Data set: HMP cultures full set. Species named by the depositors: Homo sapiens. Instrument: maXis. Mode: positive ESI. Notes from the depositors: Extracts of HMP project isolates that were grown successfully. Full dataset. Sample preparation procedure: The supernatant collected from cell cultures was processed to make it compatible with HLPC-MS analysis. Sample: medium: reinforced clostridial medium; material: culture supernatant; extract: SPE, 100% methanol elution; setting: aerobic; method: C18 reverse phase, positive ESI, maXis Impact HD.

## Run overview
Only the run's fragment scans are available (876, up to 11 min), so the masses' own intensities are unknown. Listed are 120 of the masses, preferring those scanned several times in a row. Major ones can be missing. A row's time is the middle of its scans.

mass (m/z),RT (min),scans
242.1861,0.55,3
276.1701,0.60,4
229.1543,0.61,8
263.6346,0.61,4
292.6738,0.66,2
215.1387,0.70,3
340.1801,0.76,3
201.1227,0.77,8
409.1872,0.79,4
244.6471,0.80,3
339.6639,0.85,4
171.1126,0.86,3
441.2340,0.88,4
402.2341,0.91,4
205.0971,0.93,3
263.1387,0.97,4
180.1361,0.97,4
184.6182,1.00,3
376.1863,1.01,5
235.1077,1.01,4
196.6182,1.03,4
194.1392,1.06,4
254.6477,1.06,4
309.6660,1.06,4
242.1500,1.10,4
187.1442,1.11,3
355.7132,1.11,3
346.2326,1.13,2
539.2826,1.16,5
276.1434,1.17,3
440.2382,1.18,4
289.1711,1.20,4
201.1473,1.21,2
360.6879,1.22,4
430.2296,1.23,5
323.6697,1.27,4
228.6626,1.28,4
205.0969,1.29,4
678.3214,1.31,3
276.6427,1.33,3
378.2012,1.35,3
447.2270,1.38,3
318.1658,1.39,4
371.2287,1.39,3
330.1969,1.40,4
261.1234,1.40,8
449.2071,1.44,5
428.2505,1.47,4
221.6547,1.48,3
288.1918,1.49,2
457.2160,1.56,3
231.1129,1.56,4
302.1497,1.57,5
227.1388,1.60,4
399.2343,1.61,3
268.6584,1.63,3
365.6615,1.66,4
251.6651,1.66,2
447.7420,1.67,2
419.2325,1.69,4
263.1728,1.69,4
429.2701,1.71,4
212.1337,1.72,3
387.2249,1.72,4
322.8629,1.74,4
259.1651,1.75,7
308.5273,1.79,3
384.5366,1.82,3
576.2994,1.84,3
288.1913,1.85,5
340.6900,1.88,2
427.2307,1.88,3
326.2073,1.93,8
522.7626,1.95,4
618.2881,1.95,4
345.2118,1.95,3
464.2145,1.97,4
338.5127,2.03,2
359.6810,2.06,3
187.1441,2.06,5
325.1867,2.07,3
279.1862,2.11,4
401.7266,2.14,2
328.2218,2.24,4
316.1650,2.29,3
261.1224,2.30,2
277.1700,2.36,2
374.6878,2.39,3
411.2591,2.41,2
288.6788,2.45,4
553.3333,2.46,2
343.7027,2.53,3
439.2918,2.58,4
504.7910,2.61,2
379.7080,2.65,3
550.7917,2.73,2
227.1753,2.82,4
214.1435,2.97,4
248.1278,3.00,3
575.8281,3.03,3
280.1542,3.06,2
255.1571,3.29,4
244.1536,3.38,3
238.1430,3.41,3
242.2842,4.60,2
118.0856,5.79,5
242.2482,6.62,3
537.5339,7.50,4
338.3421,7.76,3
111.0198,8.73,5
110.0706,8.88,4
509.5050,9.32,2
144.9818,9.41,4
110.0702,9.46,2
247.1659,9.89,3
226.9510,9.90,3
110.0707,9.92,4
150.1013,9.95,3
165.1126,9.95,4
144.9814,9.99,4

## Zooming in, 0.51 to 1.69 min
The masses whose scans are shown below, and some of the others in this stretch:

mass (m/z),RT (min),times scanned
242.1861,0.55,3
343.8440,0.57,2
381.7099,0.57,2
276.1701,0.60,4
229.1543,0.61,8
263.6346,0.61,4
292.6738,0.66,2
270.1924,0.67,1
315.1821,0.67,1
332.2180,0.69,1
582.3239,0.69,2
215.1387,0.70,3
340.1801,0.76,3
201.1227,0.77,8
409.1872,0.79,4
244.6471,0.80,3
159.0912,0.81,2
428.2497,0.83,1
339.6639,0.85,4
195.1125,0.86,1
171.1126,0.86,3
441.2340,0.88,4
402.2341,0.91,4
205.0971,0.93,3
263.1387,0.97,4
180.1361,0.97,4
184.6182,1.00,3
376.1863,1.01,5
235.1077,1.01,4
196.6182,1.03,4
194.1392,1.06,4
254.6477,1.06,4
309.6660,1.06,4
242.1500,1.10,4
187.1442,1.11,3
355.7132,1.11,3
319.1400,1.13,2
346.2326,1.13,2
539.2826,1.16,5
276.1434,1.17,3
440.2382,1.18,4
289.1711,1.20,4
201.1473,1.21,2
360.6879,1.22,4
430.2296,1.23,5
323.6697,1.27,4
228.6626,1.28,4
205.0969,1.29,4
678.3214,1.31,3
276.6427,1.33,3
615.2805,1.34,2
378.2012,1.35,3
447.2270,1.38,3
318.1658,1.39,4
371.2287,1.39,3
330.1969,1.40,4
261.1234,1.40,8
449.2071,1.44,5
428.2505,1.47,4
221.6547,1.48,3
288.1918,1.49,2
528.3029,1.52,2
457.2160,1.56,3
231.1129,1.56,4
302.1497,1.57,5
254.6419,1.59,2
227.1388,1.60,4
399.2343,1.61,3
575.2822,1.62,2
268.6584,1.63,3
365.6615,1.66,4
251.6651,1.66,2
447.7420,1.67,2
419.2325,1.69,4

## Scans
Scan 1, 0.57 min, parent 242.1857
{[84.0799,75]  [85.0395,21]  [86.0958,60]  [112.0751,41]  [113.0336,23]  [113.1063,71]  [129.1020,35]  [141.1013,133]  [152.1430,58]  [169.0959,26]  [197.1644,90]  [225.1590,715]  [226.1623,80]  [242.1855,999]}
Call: C12H24N3O2+; most likely C12H23N3O2 as [M+H]+. No structure assigned.
Structure candidates for C12H23N3O2 [M+H]+, most likely first: 3-(4-aminobutyl)-6-(2-methylpropyl)piperazine-2,5-dione, CC(C)CC1NC(=O)C(CCCCN)NC1=O 0.40; 3-(4-aminobutyl)-6-[(2S)-butan-2-yl]piperazine-2,5-dione, CCC(C)C1NC(=O)C(CCCCN)NC1=O (in silico) 0.10; none of these 0.50
Peak formulas, by exact mass: 242.1855: C12H24N3O2+ precursor; 225.1590: C12H21N2O2+ (loss of NH3); 197.1644: C11H21N2O+ (loss of CH3NO); 152.1430: C10H18N+ (loss of C2H6N2O2); 141.1013: C7H13N2O+ (loss of C5H11NO); 113.1063: C6H13N2+ (loss of C6H11NO2); 112.0751: C6H10NO+ (loss of C6H14N2O); 86.0958: C5H12N+ (loss of C7H12N2O2); 84.0799: C5H10N+ (loss of C7H14N2O2)

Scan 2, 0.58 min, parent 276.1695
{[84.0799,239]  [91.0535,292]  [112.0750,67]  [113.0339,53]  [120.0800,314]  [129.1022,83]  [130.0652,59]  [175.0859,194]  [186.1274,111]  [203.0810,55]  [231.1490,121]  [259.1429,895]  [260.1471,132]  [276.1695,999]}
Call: Ion formula C15H22N3O2+; adduct and structure open. Class: Carboxylic acids and derivatives.
Structure candidates for C15H21N3O2 [M+H]+, most likely first: 3-(4-aminobutyl)-6-benzylpiperazine-2,5-dione, NCCCCC1NC(=O)C(Cc2ccccc2)NC1=O 0.41; none of these 0.59
Peak formulas, by exact mass: 276.1695: C15H22N3O2+ precursor; 259.1429: C15H19N2O2+ (loss of NH3); 231.1490: C14H19N2O+ (loss of CH3NO); 203.0810: C11H11N2O2+ (loss of C4H11N); 186.1274: C13H16N+ (loss of C2H6N2O2); 175.0859: C10H11N2O+ (loss of C5H11NO); 130.0652: C9H8N+ (loss of C6H14N2O2); 113.0339: C4H5N2O2+ (loss of C11H17N); 112.0750: C6H10NO+ (loss of C9H12N2O); 91.0535: C7H7+ (loss of C8H15N3O2); 84.0799: C5H10N+ (loss of C10H12N2O2)

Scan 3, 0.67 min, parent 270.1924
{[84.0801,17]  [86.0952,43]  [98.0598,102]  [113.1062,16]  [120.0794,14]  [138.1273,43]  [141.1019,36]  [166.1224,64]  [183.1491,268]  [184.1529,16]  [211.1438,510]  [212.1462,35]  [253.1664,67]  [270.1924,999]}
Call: C12H24N5O2+; most likely C12H23N5O2 as [M+H]+. No structure assigned. Class: Carboxylic acids and derivatives.
Structure candidates for C12H23N5O2 [M+H]+, most likely first: cyclo(L-Leu-Arg), CC(C)CC1NC(=O)C(CCCNC(=N)N)NC1=O 0.44; CCC(C)C1NC(=O)C(CCCNC(=N)N)NC1=O (in silico) 0.07; none of these 0.49
Peak formulas, by exact mass: 270.1924: C12H24N5O2+ precursor; 253.1664: C12H21N4O2+ (loss of NH3); 211.1438: C11H19N2O2+ (loss of CH5N3); 183.1491: C10H19N2O+ (loss of C2H5N3O); 166.1224: C10H16NO+ (loss of C2H8N4O); 141.1019: C7H13N2O+ (loss of C5H11N3O); 138.1273: C9H16N+ (loss of C3H8N4O2); 98.0598: C5H8NO+ (loss of C7H16N4O); 86.0952: C5H12N+ (loss of C7H12N4O2)

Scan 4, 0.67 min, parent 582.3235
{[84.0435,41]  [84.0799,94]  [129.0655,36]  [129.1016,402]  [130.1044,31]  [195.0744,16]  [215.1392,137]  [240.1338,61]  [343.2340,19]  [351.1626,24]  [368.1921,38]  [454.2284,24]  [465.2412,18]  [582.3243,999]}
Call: C26H44N7O8+; most likely C26H43N7O8 as [M+H]+. No structure assigned. Class: Polypeptides.
Peak formulas, by exact mass: 582.3243: C26H44N7O8+ precursor; 465.2412: C21H33N6O6+ (loss of C5H11NO2); 454.2284: C20H32N5O7+ (loss of C6H12N2O); 368.1921: C16H26N5O5+; 343.2340: C16H31N4O4+; 240.1338: C11H18N3O3+; 215.1392: C10H19N2O3+; 129.0655: C5H9N2O2+; 84.0799: C5H10N+; 84.0435: C4H6NO+

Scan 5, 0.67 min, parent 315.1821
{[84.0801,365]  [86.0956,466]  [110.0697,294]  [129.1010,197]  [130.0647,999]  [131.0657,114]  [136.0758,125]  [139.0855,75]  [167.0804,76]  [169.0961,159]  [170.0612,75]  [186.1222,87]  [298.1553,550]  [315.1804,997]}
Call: C17H23N4O2+; most likely C17H22N4O2 as [M+H]+. No structure assigned.
Peak formulas, by exact mass: 315.1804: C17H23N4O2+ precursor; 298.1553: C17H20N3O2+ (loss of NH3); 186.1222: C8H16N3O2+ (loss of C9H7N); 169.0961: C8H13N2O2+ (loss of C9H10N2); 167.0804: C8H11N2O2+ (loss of C9H12N2); 139.0855: C7H11N2O+ (loss of C10H12N2O); 136.0758: C8H10NO+ (loss of C9H13N3O); 130.0647: C9H8N+ (loss of C8H15N3O2); 86.0956: C5H12N+; 84.0801: C5H10N+

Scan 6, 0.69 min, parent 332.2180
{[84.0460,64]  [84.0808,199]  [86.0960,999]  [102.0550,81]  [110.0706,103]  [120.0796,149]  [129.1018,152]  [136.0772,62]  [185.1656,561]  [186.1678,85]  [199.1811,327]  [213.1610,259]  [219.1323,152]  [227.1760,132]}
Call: C15H30N3O5+; most likely C15H29N3O5 as [M+H]+. No structure assigned. Class: Polypeptides.
Structure candidates for C15H29N3O5 [M+H]+, most likely first: Ile-Val-Thr, CCC(C)C(N)C(=O)NC(C(=O)NC(C(=O)O)C(C)O)C(C)C 0.26; Leu-Val-Thr, CC(C)CC(N)C(=O)NC(C(=O)NC(C(=O)O)C(C)O)C(C)C 0.21; none of these 0.53
Peak formulas, by exact mass: 227.1760: C12H23N2O2+ (loss of C3H7NO3); 219.1323: C9H19N2O4+ (loss of C6H11NO); 199.1811: C11H23N2O+ (loss of C4H7NO4); 185.1656: C10H21N2O+ (loss of C5H9NO4); 110.0706: C5H8N3+; 102.0550: C4H8NO2+; 86.0960: C5H12N+; 84.0808: C5H10N+

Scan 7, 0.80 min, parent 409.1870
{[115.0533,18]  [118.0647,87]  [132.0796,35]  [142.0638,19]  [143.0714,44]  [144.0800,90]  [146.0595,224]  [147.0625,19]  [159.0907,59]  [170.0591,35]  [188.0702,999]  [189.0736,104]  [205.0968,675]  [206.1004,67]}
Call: Ion formula C22H25N4O4+; adduct and structure open. Class: Indoles and derivatives.
Peak formulas, by exact mass: 205.0968: C11H13N2O2+; 188.0702: C11H10NO2+; 159.0907: C10H11N2+; 146.0595: C9H8NO+; 144.0800: C10H10N+; 118.0647: C8H8N+

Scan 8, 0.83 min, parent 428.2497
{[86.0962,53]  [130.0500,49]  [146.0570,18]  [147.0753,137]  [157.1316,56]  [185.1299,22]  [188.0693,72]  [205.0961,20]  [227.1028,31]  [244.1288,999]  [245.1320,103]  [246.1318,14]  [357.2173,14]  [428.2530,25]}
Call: C19H34N5O6+; most likely C19H33N5O6 as [M+H]+. No structure assigned. Class: Polypeptides.
Structure candidates for C19H33N5O6 [M+H]+, most likely first: CC(C)CC(NC(=O)C(C)N)C(=O)N1CCCC1C(=O)NC(CCC(N)=O)C(=O)O (in silico) 0.13; CCC(C)C(NC(=O)C(C)N)C(=O)N1CCCC1C(=O)NC(CCC(N)=O)C(=O)O (in silico) 0.08; none of these 0.79
Peak formulas, by exact mass: 428.2530: C19H34N5O6+ precursor; 244.1288: C10H18N3O4+ (loss of C9H16N2O2); 188.0693: C11H10NO2+; 147.0753: C5H11N2O3+; 130.0500: C5H8NO3+; 86.0962: C5H12N+

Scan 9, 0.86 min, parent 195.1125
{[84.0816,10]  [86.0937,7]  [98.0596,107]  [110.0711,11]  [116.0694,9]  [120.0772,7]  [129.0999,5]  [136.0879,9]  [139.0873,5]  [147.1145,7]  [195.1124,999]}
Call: Ion formula C10H15N2O2+; adduct and structure open.
Peak formulas, by exact mass: 195.1124: C10H15N2O2+ precursor; 139.0873: C7H11N2O+ (loss of C3H4O); 116.0694: C5H10NO2+ (loss of C5H5N); 98.0596: C5H8NO+ (loss of C5H7NO); 84.0816: C5H10N+ (loss of C5H5NO2)

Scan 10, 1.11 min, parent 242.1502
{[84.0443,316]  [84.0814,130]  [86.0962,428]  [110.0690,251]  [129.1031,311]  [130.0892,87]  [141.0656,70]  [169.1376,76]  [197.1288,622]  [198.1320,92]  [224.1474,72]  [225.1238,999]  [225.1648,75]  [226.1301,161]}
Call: C11H20N3O3+; most likely C11H19N3O3 as [M+H]+. No structure assigned. Class: Carboxylic acids and derivatives.
Structure candidates for C11H19N3O3 [M+H]+, most likely first: CC(C)CC1NC(=O)C(CCC(N)=O)NC1=O 0.51; 3-(5-butan-2-yl-3,6-dioxopiperazin-2-yl)propanamide, CCC(C)C1NC(=O)C(CCC(N)=O)NC1=O (in silico) 0.04; none of these 0.45
Peak formulas, by exact mass: 225.1238: C11H17N2O3+ (loss of NH3); 197.1288: C10H17N2O2+ (loss of CH3NO); 141.0656: C6H9N2O2+ (loss of C5H11NO); 86.0962: C5H12N+ (loss of C6H8N2O3); 84.0814: C5H10N+ (loss of C6H10N2O3); 84.0443: C4H6NO+ (loss of C7H14N2O2)

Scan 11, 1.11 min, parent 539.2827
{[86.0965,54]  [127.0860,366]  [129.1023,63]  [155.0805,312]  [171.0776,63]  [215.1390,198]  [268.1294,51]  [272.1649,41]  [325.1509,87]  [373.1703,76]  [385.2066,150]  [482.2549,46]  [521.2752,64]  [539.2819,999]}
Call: C24H39N6O8+; most likely C24H38N6O8 as [M+H]+. No structure assigned. Class: Polypeptides.
Structure candidates for C24H38N6O8 [M+H]+, most likely first: CC(C)C(NC(=O)C1CCCN1C(=O)CNC(=O)C1CC(O)CN1C(=O)C1CCCN1C(=O)CN)C(=O)O (in silico) 0.21; none of these 0.79
Peak formulas, by exact mass: 539.2819: C24H39N6O8+ precursor; 385.2066: C17H29N4O6+ (loss of C7H10N2O2); 373.1703: C15H25N4O7+ (loss of C9H14N2O); 325.1509: C14H21N4O5+; 272.1649: C17H22NO2+; 268.1294: C12H18N3O4+; 215.1390: C10H19N2O3+; 171.0776: C10H9N3+•; 155.0805: C7H11N2O2+; 127.0860: C6H11N2O+; 86.0965: C5H12N+

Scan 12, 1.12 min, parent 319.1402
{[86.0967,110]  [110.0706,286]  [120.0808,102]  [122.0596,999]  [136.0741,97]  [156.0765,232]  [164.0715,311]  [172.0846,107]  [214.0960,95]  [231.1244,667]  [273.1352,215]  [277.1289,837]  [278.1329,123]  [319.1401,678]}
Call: C15H19N4O4+; most likely C15H18N4O4 as [M+H]+. No structure assigned. Class: Carboxylic acids and derivatives.
Structure candidates for C15H18N4O4 [M+H]+, most likely first: CC(=O)c1cccn1CCC(=O)NC(Cc1cnc[nH]1)C(=O)O (in silico) 0.17; none of these 0.83
Peak formulas, by exact mass: 319.1401: C15H19N4O4+ precursor; 277.1289: C13H17N4O3+ (loss of C2H2O); 273.1352: C14H17N4O2+ (loss of CH2O2); 231.1244: C12H15N4O+ (loss of C3H4O3); 214.0960: C12H12N3O+ (loss of C3H7NO3); 156.0765: C6H10N3O2+ (loss of C9H9NO2); 122.0596: C7H8NO+ (loss of C8H11N3O3); 110.0706: C5H8N3+; 86.0967: C5H12N+

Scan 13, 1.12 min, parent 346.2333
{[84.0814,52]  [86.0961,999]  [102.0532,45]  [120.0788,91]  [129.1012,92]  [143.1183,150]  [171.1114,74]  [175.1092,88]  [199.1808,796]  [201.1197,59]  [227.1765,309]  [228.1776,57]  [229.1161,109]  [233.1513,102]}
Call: C16H32N3O5+; most likely C16H31N3O5 as [M+H]+. No structure assigned.
Peak formulas, by exact mass: 229.1161: C10H17N2O4+ (loss of C6H15NO); 227.1765: C12H23N2O2+ (loss of C4H9NO3); 199.1808: C11H23N2O+ (loss of C5H9NO4); 171.1114: C8H15N2O2+ (loss of C8H17NO3); 143.1183: C7H15N2O+; 86.0961: C5H12N+; 84.0814: C5H10N+

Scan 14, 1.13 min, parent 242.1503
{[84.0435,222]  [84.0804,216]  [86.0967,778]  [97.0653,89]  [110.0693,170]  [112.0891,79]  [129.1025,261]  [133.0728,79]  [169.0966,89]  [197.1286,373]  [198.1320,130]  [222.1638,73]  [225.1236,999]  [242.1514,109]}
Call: C11H20N3O3+; most likely C11H19N3O3 as [M+H]+. No structure assigned. Class: Carboxylic acids and derivatives.
Structure candidates for C11H19N3O3 [M+H]+, most likely first: CC(C)CC1NC(=O)C(CCC(N)=O)NC1=O 0.51; 3-(5-butan-2-yl-3,6-dioxopiperazin-2-yl)propanamide, CCC(C)C1NC(=O)C(CCC(N)=O)NC1=O (in silico) 0.04; none of these 0.45
Peak formulas, by exact mass: 242.1514: C11H20N3O3+ precursor; 225.1236: C11H17N2O3+ (loss of NH3); 197.1286: C10H17N2O2+ (loss of CH3NO); 169.0966: C8H13N2O2+ (loss of C3H7NO); 97.0653: C6H9O+ (loss of C5H11N3O2); 86.0967: C5H12N+ (loss of C6H8N2O3); 84.0804: C5H10N+ (loss of C6H10N2O3); 84.0435: C4H6NO+ (loss of C7H14N2O2)

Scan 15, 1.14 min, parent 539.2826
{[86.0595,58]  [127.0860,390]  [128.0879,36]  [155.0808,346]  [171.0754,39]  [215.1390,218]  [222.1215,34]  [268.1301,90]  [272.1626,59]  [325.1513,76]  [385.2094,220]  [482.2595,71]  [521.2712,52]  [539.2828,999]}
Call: C24H39N6O8+; most likely C24H38N6O8 as [M+H]+. No structure assigned. Class: Polypeptides.
Structure candidates for C24H38N6O8 [M+H]+, most likely first: CC(C)C(NC(=O)C1CCCN1C(=O)CNC(=O)C1CC(O)CN1C(=O)C1CCCN1C(=O)CN)C(=O)O (in silico) 0.21; none of these 0.79
Peak formulas, by exact mass: 539.2828: C24H39N6O8+ precursor; 521.2712: C24H37N6O7+ (loss of H2O); 482.2595: C22H36N5O7+ (loss of C2H3NO); 272.1626: C17H22NO2+; 215.1390: C10H19N2O3+; 171.0754: C7H11N2O3+; 155.0808: C7H11N2O2+; 127.0860: C6H11N2O+; 86.0595: C4H8NO+

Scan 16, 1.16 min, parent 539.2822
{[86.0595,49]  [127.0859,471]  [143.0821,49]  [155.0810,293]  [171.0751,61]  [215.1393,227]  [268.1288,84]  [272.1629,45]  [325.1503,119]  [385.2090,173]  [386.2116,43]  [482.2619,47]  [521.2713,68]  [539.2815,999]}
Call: C24H39N6O8+; most likely C24H38N6O8 as [M+H]+. No structure assigned. Class: Polypeptides.
Structure candidates for C24H38N6O8 [M+H]+, most likely first: CC(C)C(NC(=O)C1CCCN1C(=O)CNC(=O)C1CC(O)CN1C(=O)C1CCCN1C(=O)CN)C(=O)O (in silico) 0.21; none of these 0.79
Peak formulas, by exact mass: 539.2815: C24H39N6O8+ precursor; 521.2713: C24H37N6O7+ (loss of H2O); 482.2619: C22H36N5O7+ (loss of C2H3NO); 325.1503: C14H21N4O5+; 272.1629: C17H22NO2+; 268.1288: C12H18N3O4+; 215.1393: C10H19N2O3+; 171.0751: C7H11N2O3+; 155.0810: C7H11N2O2+; 143.0821: C6H11N2O2+; 127.0859: C6H11N2O+; 86.0595: C4H8NO+

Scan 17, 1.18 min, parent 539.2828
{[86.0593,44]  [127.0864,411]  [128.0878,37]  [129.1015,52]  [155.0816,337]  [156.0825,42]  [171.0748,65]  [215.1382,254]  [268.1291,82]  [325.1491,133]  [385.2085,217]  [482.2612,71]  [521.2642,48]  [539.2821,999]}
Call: C24H39N6O8+; most likely C24H38N6O8 as [M+H]+. No structure assigned. Class: Polypeptides.
Structure candidates for C24H38N6O8 [M+H]+, most likely first: CC(C)C(NC(=O)C1CCCN1C(=O)CNC(=O)C1CC(O)CN1C(=O)C1CCCN1C(=O)CN)C(=O)O (in silico) 0.21; none of these 0.79
Peak formulas, by exact mass: 539.2821: C24H39N6O8+ precursor; 482.2612: C22H36N5O7+ (loss of C2H3NO); 325.1491: C14H21N4O5+; 268.1291: C12H18N3O4+; 215.1382: C10H19N2O3+; 155.0816: C7H11N2O2+; 127.0864: C6H11N2O+; 86.0593: C4H8NO+

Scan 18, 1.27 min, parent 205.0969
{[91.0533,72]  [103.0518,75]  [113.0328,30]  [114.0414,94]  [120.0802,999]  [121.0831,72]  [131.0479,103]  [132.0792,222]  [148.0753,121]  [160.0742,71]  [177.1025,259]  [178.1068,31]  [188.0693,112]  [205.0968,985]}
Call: Ion formula C11H13N2O2+; adduct and structure open. Class: Carboxylic acids and derivatives.
Peak formulas, by exact mass: 205.0968: C11H13N2O2+ precursor; 188.0693: C11H10NO2+ (loss of NH3); 177.1025: C10H13N2O+ (loss of CO); 160.0742: C10H10NO+ (loss of CH3NO); 148.0753: C9H10NO+ (loss of C2H3NO); 132.0792: C9H10N+ (loss of C2H3NO2); 131.0479: C9H7O+ (loss of C2H6N2O); 91.0533: C7H7+ (loss of C4H6N2O2)

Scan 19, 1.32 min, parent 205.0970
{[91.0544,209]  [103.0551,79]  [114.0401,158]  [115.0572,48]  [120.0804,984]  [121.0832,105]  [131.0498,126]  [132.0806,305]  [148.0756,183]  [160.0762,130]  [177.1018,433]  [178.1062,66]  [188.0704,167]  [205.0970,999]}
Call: Ion formula C11H13N2O2+; adduct and structure open. Class: Carboxylic acids and derivatives.
Peak formulas, by exact mass: 205.0970: C11H13N2O2+ precursor; 188.0704: C11H10NO2+ (loss of NH3); 177.1018: C10H13N2O+ (loss of CO); 160.0762: C10H10NO+ (loss of CH3NO); 148.0756: C9H10NO+ (loss of C2H3NO); 132.0806: C9H10N+ (loss of C2H3NO2); 131.0498: C9H7O+ (loss of C2H6N2O); 103.0551: C8H7+ (loss of C3H6N2O2); 91.0544: C7H7+ (loss of C4H6N2O2)

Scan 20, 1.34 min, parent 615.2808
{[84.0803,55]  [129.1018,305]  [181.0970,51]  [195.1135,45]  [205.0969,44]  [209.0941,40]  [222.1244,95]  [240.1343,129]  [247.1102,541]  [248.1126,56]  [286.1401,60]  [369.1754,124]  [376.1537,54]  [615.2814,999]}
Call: C26H43N6O9S+; most likely C26H42N6O9S as [M+H]+. No structure assigned. Class: Polypeptides.
Structure candidates for C26H42N6O9S [M+H]+, most likely first: CSCCC(NC(=O)C1CCCN1C(=O)C(CCC(=O)O)NC(=O)C(CCCCN)NC(=O)C1CCC(=O)N1)C(=O)O (in silico) 0.23; none of these 0.77
Peak formulas, by exact mass: 615.2814: C26H43N6O9S+ precursor; 369.1754: C16H25N4O6+; 240.1343: C11H18N3O3+; 205.0969: C11H13N2O2+; 195.1135: C10H15N2O2+; 181.0970: C9H13N2O2+; 84.0803: C5H10N+

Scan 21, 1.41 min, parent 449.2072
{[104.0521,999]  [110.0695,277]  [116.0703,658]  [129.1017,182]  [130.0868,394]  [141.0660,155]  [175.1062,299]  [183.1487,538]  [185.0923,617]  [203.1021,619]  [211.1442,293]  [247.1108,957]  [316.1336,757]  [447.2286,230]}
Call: C18H33N4O7S+; most likely C18H32N4O7S as [M+H]+. No structure assigned. Class: Carboxylic acids and derivatives.
Structure candidates for C18H32N4O7S [M+H]+, most likely first: CSCCC(NC(=O)C(NC(=O)C(N)C(C)O)C(C)O)C(=O)N1CCCC1C(=O)O 0.47; none of these 0.53
Peak formulas, by exact mass: 247.1108: C10H19N2O3S+; 211.1442: C11H19N2O2+; 203.1021: C8H15N2O4+; 185.0923: C8H13N2O3+; 183.1487: C10H19N2O+; 175.1062: C7H15N2O3+; 141.0660: C6H9N2O2+; 130.0868: C6H12NO2+; 116.0703: C5H10NO2+; 104.0521: C4H10NS+

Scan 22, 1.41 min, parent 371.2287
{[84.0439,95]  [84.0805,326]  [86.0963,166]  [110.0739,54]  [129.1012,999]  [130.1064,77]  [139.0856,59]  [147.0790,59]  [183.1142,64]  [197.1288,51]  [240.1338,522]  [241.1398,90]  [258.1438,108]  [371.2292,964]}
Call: Ion formula C17H31N4O5+; adduct and structure open.
Structure candidates, most likely first: Glu-Lys-Leu, CC(C)CC(NC(=O)C(CCCCN)NC(=O)C(N)CCC(=O)O)C(=O)O as [M+H-H2O]+ 0.06; CC(C)CC(NC(=O)C(CCCCN)NC(=O)C1CCC(=O)N1)C(=O)O as [M+H]+ (in silico) 0.04; Glu-Lys-Ile, CCC(C)C(NC(=O)C(CCCCN)NC(=O)C(N)CCC(=O)O)C(=O)O as [M+H-H2O]+ 0.04; none of these 0.86
Peak formulas, by exact mass: 371.2292: C17H31N4O5+ precursor; 258.1438: C11H20N3O4+ (loss of C6H11NO); 240.1338: C11H18N3O3+ (loss of C6H13NO2); 197.1288: C10H17N2O2+ (loss of C7H14N2O3); 147.0790: C10H11O+; 139.0856: C7H11N2O+; 86.0963: C5H12N+; 84.0805: C5H10N+; 84.0439: C4H6NO+

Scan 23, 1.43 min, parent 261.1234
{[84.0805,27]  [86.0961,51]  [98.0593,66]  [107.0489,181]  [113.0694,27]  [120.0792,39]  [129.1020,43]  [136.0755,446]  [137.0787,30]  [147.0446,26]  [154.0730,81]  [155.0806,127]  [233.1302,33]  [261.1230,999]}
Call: Tentative: cyclo(tyrosyl-prolyl) (C14H16N2O3, [M+H]+), O=C1C(Cc2ccc(O)cc2)N=C(O)C2CCCN12, or a close isomer. Belongs to Carboxylic acids and derivatives.
Peak formulas, by exact mass: 261.1230: C14H17N2O3+ precursor; 155.0806: C7H11N2O2+ (loss of C7H6O); 154.0730: C7H10N2O2+•; 147.0446: C9H7O2+ (loss of C5H10N2O); 136.0755: C8H10NO+ (loss of C6H7NO2); 113.0694: C5H9N2O+ (loss of C9H8O2); 107.0489: C7H7O+ (loss of C7H10N2O2); 98.0593: C5H8NO+ (loss of C9H9NO2)

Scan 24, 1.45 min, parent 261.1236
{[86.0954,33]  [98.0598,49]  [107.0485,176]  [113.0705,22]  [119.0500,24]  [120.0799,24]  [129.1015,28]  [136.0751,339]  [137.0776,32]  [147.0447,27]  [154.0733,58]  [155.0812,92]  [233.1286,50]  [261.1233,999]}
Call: Level 3: C14H16N2O3 | [M+H]+ | cyclo(tyrosyl-prolyl) or isomer | O=C1C(Cc2ccc(O)cc2)N=C(O)C2CCCN12. Compound class: Carboxylic acids and derivatives.
Peak formulas, by exact mass: 261.1233: C14H17N2O3+ precursor; 233.1286: C13H17N2O2+ (loss of CO); 155.0812: C7H11N2O2+ (loss of C7H6O); 154.0733: C7H10N2O2+•; 147.0447: C9H7O2+ (loss of C5H10N2O); 136.0751: C8H10NO+ (loss of C6H7NO2); 119.0500: C8H7O+ (loss of C6H10N2O2); 113.0705: C5H9N2O+ (loss of C9H8O2); 107.0485: C7H7O+ (loss of C7H10N2O2); 98.0598: C5H8NO+ (loss of C9H9NO2)

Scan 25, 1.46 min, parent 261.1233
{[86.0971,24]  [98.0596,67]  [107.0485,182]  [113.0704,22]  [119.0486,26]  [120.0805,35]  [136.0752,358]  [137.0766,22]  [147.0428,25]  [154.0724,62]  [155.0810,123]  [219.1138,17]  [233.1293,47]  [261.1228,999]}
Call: Tentative: cyclo(tyrosyl-prolyl) (C14H16N2O3, [M+H]+), C1(O)=NC(Cc2ccc(O)cc2)C(=O)N2CCCC12, or a close isomer. (Organic acids and derivatives > Carboxylic acids and derivatives).
Peak formulas, by exact mass: 261.1228: C14H17N2O3+ precursor; 233.1293: C13H17N2O2+ (loss of CO); 155.0810: C7H11N2O2+ (loss of C7H6O); 154.0724: C7H10N2O2+•; 147.0428: C9H7O2+ (loss of C5H10N2O); 136.0752: C8H10NO+ (loss of C6H7NO2); 119.0486: C8H7O+ (loss of C6H10N2O2); 113.0704: C5H9N2O+ (loss of C9H8O2); 107.0485: C7H7O+ (loss of C7H10N2O2); 98.0596: C5H8NO+ (loss of C9H9NO2)

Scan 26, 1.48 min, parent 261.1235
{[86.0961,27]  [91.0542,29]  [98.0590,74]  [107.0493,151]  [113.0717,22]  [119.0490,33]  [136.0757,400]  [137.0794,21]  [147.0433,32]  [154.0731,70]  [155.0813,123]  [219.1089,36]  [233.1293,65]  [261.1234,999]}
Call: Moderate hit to cyclo(tyrosyl-prolyl), O=C1C(Cc2ccc(O)cc2)N=C(O)C2CCCN12; C14H16N2O3 as [M+H]+. The formula is firmer than the structure. Belongs to Organic acids and derivatives / Carboxylic acids and derivatives.
Peak formulas, by exact mass: 261.1234: C14H17N2O3+ precursor; 233.1293: C13H17N2O2+ (loss of CO); 155.0813: C7H11N2O2+ (loss of C7H6O); 154.0731: C7H10N2O2+•; 147.0433: C9H7O2+ (loss of C5H10N2O); 136.0757: C8H10NO+ (loss of C6H7NO2); 119.0490: C8H7O+ (loss of C6H10N2O2); 113.0717: C5H9N2O+ (loss of C9H8O2); 107.0493: C7H7O+ (loss of C7H10N2O2); 98.0590: C5H8NO+ (loss of C9H9NO2); 91.0542: C7H7+ (loss of C7H10N2O3)

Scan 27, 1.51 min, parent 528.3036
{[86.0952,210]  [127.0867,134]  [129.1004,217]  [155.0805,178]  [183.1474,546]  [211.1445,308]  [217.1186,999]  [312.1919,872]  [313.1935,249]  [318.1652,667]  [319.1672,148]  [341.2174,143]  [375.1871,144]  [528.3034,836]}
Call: C24H42N5O8+; most likely C24H41N5O8 as [M+H]+. No structure assigned. Class: Polypeptides.
Peak formulas, by exact mass: 528.3034: C24H42N5O8+ precursor; 375.1871: C15H27N4O7+ (loss of C9H15NO); 318.1652: C13H24N3O6+; 312.1919: C15H26N3O4+; 217.1186: C9H17N2O4+; 211.1445: C11H19N2O2+; 155.0805: C7H11N2O2+; 127.0867: C6H11N2O+; 86.0952: C5H12N+

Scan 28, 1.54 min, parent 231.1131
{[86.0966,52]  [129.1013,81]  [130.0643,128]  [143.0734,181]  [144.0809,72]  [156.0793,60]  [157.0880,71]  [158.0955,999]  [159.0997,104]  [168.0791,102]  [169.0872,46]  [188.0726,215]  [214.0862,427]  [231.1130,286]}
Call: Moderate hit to Tetrahydroharman-3-carboxylic acid, CC1NC(C(=O)O)Cc2c1[nH]c1ccccc21; C13H14N2O2 as [M+H]+. The formula is firmer than the structure. (Alkaloids and derivatives / Harmala alkaloids).
Peak formulas, by exact mass: 231.1130: C13H15N2O2+ precursor; 214.0862: C13H12NO2+ (loss of NH3); 168.0791: C12H10N+ (loss of CH5NO2); 158.0955: C11H12N+ (loss of C2H3NO2); 156.0793: C11H10N+ (loss of C2H5NO2); 144.0809: C10H10N+ (loss of C3H5NO2); 143.0734: C10H9N+•; 130.0643: C9H8N+ (loss of C4H7NO2)

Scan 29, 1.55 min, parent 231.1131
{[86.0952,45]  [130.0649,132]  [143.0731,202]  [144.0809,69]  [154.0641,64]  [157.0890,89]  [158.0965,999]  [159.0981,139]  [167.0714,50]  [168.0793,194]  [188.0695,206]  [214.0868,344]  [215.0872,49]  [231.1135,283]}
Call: Putatively Tetrahydroharman-3-carboxylic acid (C13H14N2O2, [M+H]+): c12c([nH]c3ccccc13)C(C)NC(C(=O)O)C2. Belongs to Alkaloids and derivatives / Harmala alkaloids.
Peak formulas, by exact mass: 231.1135: C13H15N2O2+ precursor; 214.0868: C13H12NO2+ (loss of NH3); 188.0695: C11H10NO2+ (loss of C2H5N); 168.0793: C12H10N+ (loss of CH5NO2); 158.0965: C11H12N+ (loss of C2H3NO2); 154.0641: C11H8N+ (loss of C2H7NO2); 144.0809: C10H10N+ (loss of C3H5NO2); 143.0731: C10H9N+•; 130.0649: C9H8N+ indolylmethyl (quinolinium)

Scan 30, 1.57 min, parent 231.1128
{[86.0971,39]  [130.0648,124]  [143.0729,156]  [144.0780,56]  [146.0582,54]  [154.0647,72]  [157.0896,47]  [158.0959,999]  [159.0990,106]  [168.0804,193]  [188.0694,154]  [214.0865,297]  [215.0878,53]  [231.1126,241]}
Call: Tetrahydroharman-3-carboxylic acid, C13H14N2O2, [M+H]+, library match (level 2). SMILES CC1NC(C(=O)O)Cc2c1[nH]c1ccccc21. Class: Alkaloids and derivatives > Harmala alkaloids.
Peak formulas, by exact mass: 231.1126: C13H15N2O2+ precursor; 214.0865: C13H12NO2+ (loss of NH3); 188.0694: C11H10NO2+ (loss of C2H5N); 168.0804: C12H10N+ (loss of CH5NO2); 158.0959: C11H12N+ (loss of C2H3NO2); 154.0647: C11H8N+ (loss of C2H7NO2); 143.0729: C10H9N+•; 130.0648: C9H8N+ indolylmethyl (quinolinium)

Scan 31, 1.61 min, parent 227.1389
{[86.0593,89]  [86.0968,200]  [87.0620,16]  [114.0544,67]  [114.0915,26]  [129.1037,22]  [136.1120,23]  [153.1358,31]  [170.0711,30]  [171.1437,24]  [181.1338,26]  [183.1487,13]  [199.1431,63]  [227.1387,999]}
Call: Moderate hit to cyclo(L-Leu-L-4-Hyp), C(C(C)C)C1NC(=O)C2CC(O)CN2C1=O; C11H18N2O3 as [M+H]+. The formula is firmer than the structure. Belongs to Carboxylic acids and derivatives.
Peak formulas, by exact mass: 227.1387: C11H19N2O3+ precursor; 199.1431: C10H19N2O2+ (loss of CO); 181.1338: C10H17N2O+ (loss of CH2O2); 136.1120: C9H14N+ (loss of C2H5NO3); 114.0915: C6H12NO+ (loss of C5H7NO2); 114.0544: C5H8NO2+ (loss of C6H11NO); 86.0968: C5H12N+ (loss of C6H7NO3); 86.0593: C4H8NO+ (loss of C7H11NO2)

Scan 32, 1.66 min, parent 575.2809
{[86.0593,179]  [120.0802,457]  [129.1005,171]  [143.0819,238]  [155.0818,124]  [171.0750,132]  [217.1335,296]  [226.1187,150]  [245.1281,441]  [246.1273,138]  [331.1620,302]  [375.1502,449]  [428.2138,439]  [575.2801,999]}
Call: C27H39N6O8+; most likely C27H38N6O8 as [M+H]+. No structure assigned. Class: Polypeptides.
Peak formulas, by exact mass: 575.2801: C27H39N6O8+ precursor; 375.1502: C14H23N4O8+; 246.1273: C18H16N+; 245.1281: C14H17N2O2+; 226.1187: C10H16N3O3+; 217.1335: C13H17N2O+; 171.0750: C7H11N2O3+; 155.0818: C7H11N2O2+; 143.0819: C6H11N2O2+; 86.0593: C4H8NO+

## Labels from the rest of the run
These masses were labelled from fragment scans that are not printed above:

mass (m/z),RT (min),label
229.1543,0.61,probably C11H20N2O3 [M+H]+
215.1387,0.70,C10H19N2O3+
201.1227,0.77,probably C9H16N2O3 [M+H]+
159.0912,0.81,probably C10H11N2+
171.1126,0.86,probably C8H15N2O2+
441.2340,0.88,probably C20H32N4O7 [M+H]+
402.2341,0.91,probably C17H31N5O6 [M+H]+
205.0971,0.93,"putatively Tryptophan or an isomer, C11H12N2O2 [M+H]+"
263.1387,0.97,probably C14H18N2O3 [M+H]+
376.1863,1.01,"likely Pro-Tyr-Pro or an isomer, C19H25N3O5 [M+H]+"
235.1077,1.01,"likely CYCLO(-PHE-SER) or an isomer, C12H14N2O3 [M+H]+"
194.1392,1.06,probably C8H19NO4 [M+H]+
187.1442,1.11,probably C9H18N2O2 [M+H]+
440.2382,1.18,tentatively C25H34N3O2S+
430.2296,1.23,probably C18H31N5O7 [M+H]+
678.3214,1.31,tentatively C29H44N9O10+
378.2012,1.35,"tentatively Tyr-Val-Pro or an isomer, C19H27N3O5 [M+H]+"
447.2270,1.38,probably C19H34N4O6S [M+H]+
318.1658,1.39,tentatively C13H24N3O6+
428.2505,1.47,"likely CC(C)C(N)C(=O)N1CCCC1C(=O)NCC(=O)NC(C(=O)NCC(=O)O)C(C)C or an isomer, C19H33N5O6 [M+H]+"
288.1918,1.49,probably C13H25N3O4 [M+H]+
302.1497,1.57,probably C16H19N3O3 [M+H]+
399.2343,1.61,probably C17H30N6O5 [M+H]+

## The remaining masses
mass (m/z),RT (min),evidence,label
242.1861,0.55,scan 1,probably C12H23N3O2 [M+H]+
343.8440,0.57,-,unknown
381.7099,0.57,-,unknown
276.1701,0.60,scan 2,C15H22N3O2+
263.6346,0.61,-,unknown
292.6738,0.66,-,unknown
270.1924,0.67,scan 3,probably C12H23N5O2 [M+H]+
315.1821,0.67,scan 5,probably C17H22N4O2 [M+H]+
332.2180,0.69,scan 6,probably C15H29N3O5 [M+H]+
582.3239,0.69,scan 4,probably C26H43N7O8 [M+H]+
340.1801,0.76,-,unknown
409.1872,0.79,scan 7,C22H25N4O4+
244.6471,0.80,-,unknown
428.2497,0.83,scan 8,probably C19H33N5O6 [M+H]+
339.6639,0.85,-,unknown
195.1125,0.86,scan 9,C10H15N2O2+
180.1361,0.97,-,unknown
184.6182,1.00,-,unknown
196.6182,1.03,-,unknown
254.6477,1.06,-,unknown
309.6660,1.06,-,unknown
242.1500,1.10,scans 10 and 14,probably C11H19N3O3 [M+H]+
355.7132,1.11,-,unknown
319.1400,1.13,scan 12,probably C15H18N4O4 [M+H]+
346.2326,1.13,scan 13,probably C16H31N3O5 [M+H]+
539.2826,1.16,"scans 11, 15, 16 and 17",probably C24H38N6O8 [M+H]+
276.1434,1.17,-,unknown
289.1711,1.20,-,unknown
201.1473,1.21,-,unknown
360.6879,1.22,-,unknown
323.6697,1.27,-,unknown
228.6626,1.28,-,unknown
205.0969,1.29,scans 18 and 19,C11H13N2O2+
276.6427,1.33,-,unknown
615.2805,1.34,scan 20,probably C26H42N6O9S [M+H]+
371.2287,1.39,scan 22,C17H31N4O5+
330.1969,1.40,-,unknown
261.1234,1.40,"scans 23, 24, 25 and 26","tentatively cyclo(tyrosyl-prolyl) or an isomer, C14H16N2O3 [M+H]+"
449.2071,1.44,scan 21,probably C18H32N4O7S [M+H]+
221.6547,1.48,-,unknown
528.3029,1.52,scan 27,probably C24H41N5O8 [M+H]+
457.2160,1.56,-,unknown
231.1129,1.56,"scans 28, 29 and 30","putatively Tetrahydroharman-3-carboxylic acid, C13H14N2O2 [M+H]+"
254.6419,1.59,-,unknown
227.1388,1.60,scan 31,"tentatively cyclo(L-Leu-L-4-Hyp) or an isomer, C11H18N2O3 [M+H]+"
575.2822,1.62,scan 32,probably C27H38N6O8 [M+H]+
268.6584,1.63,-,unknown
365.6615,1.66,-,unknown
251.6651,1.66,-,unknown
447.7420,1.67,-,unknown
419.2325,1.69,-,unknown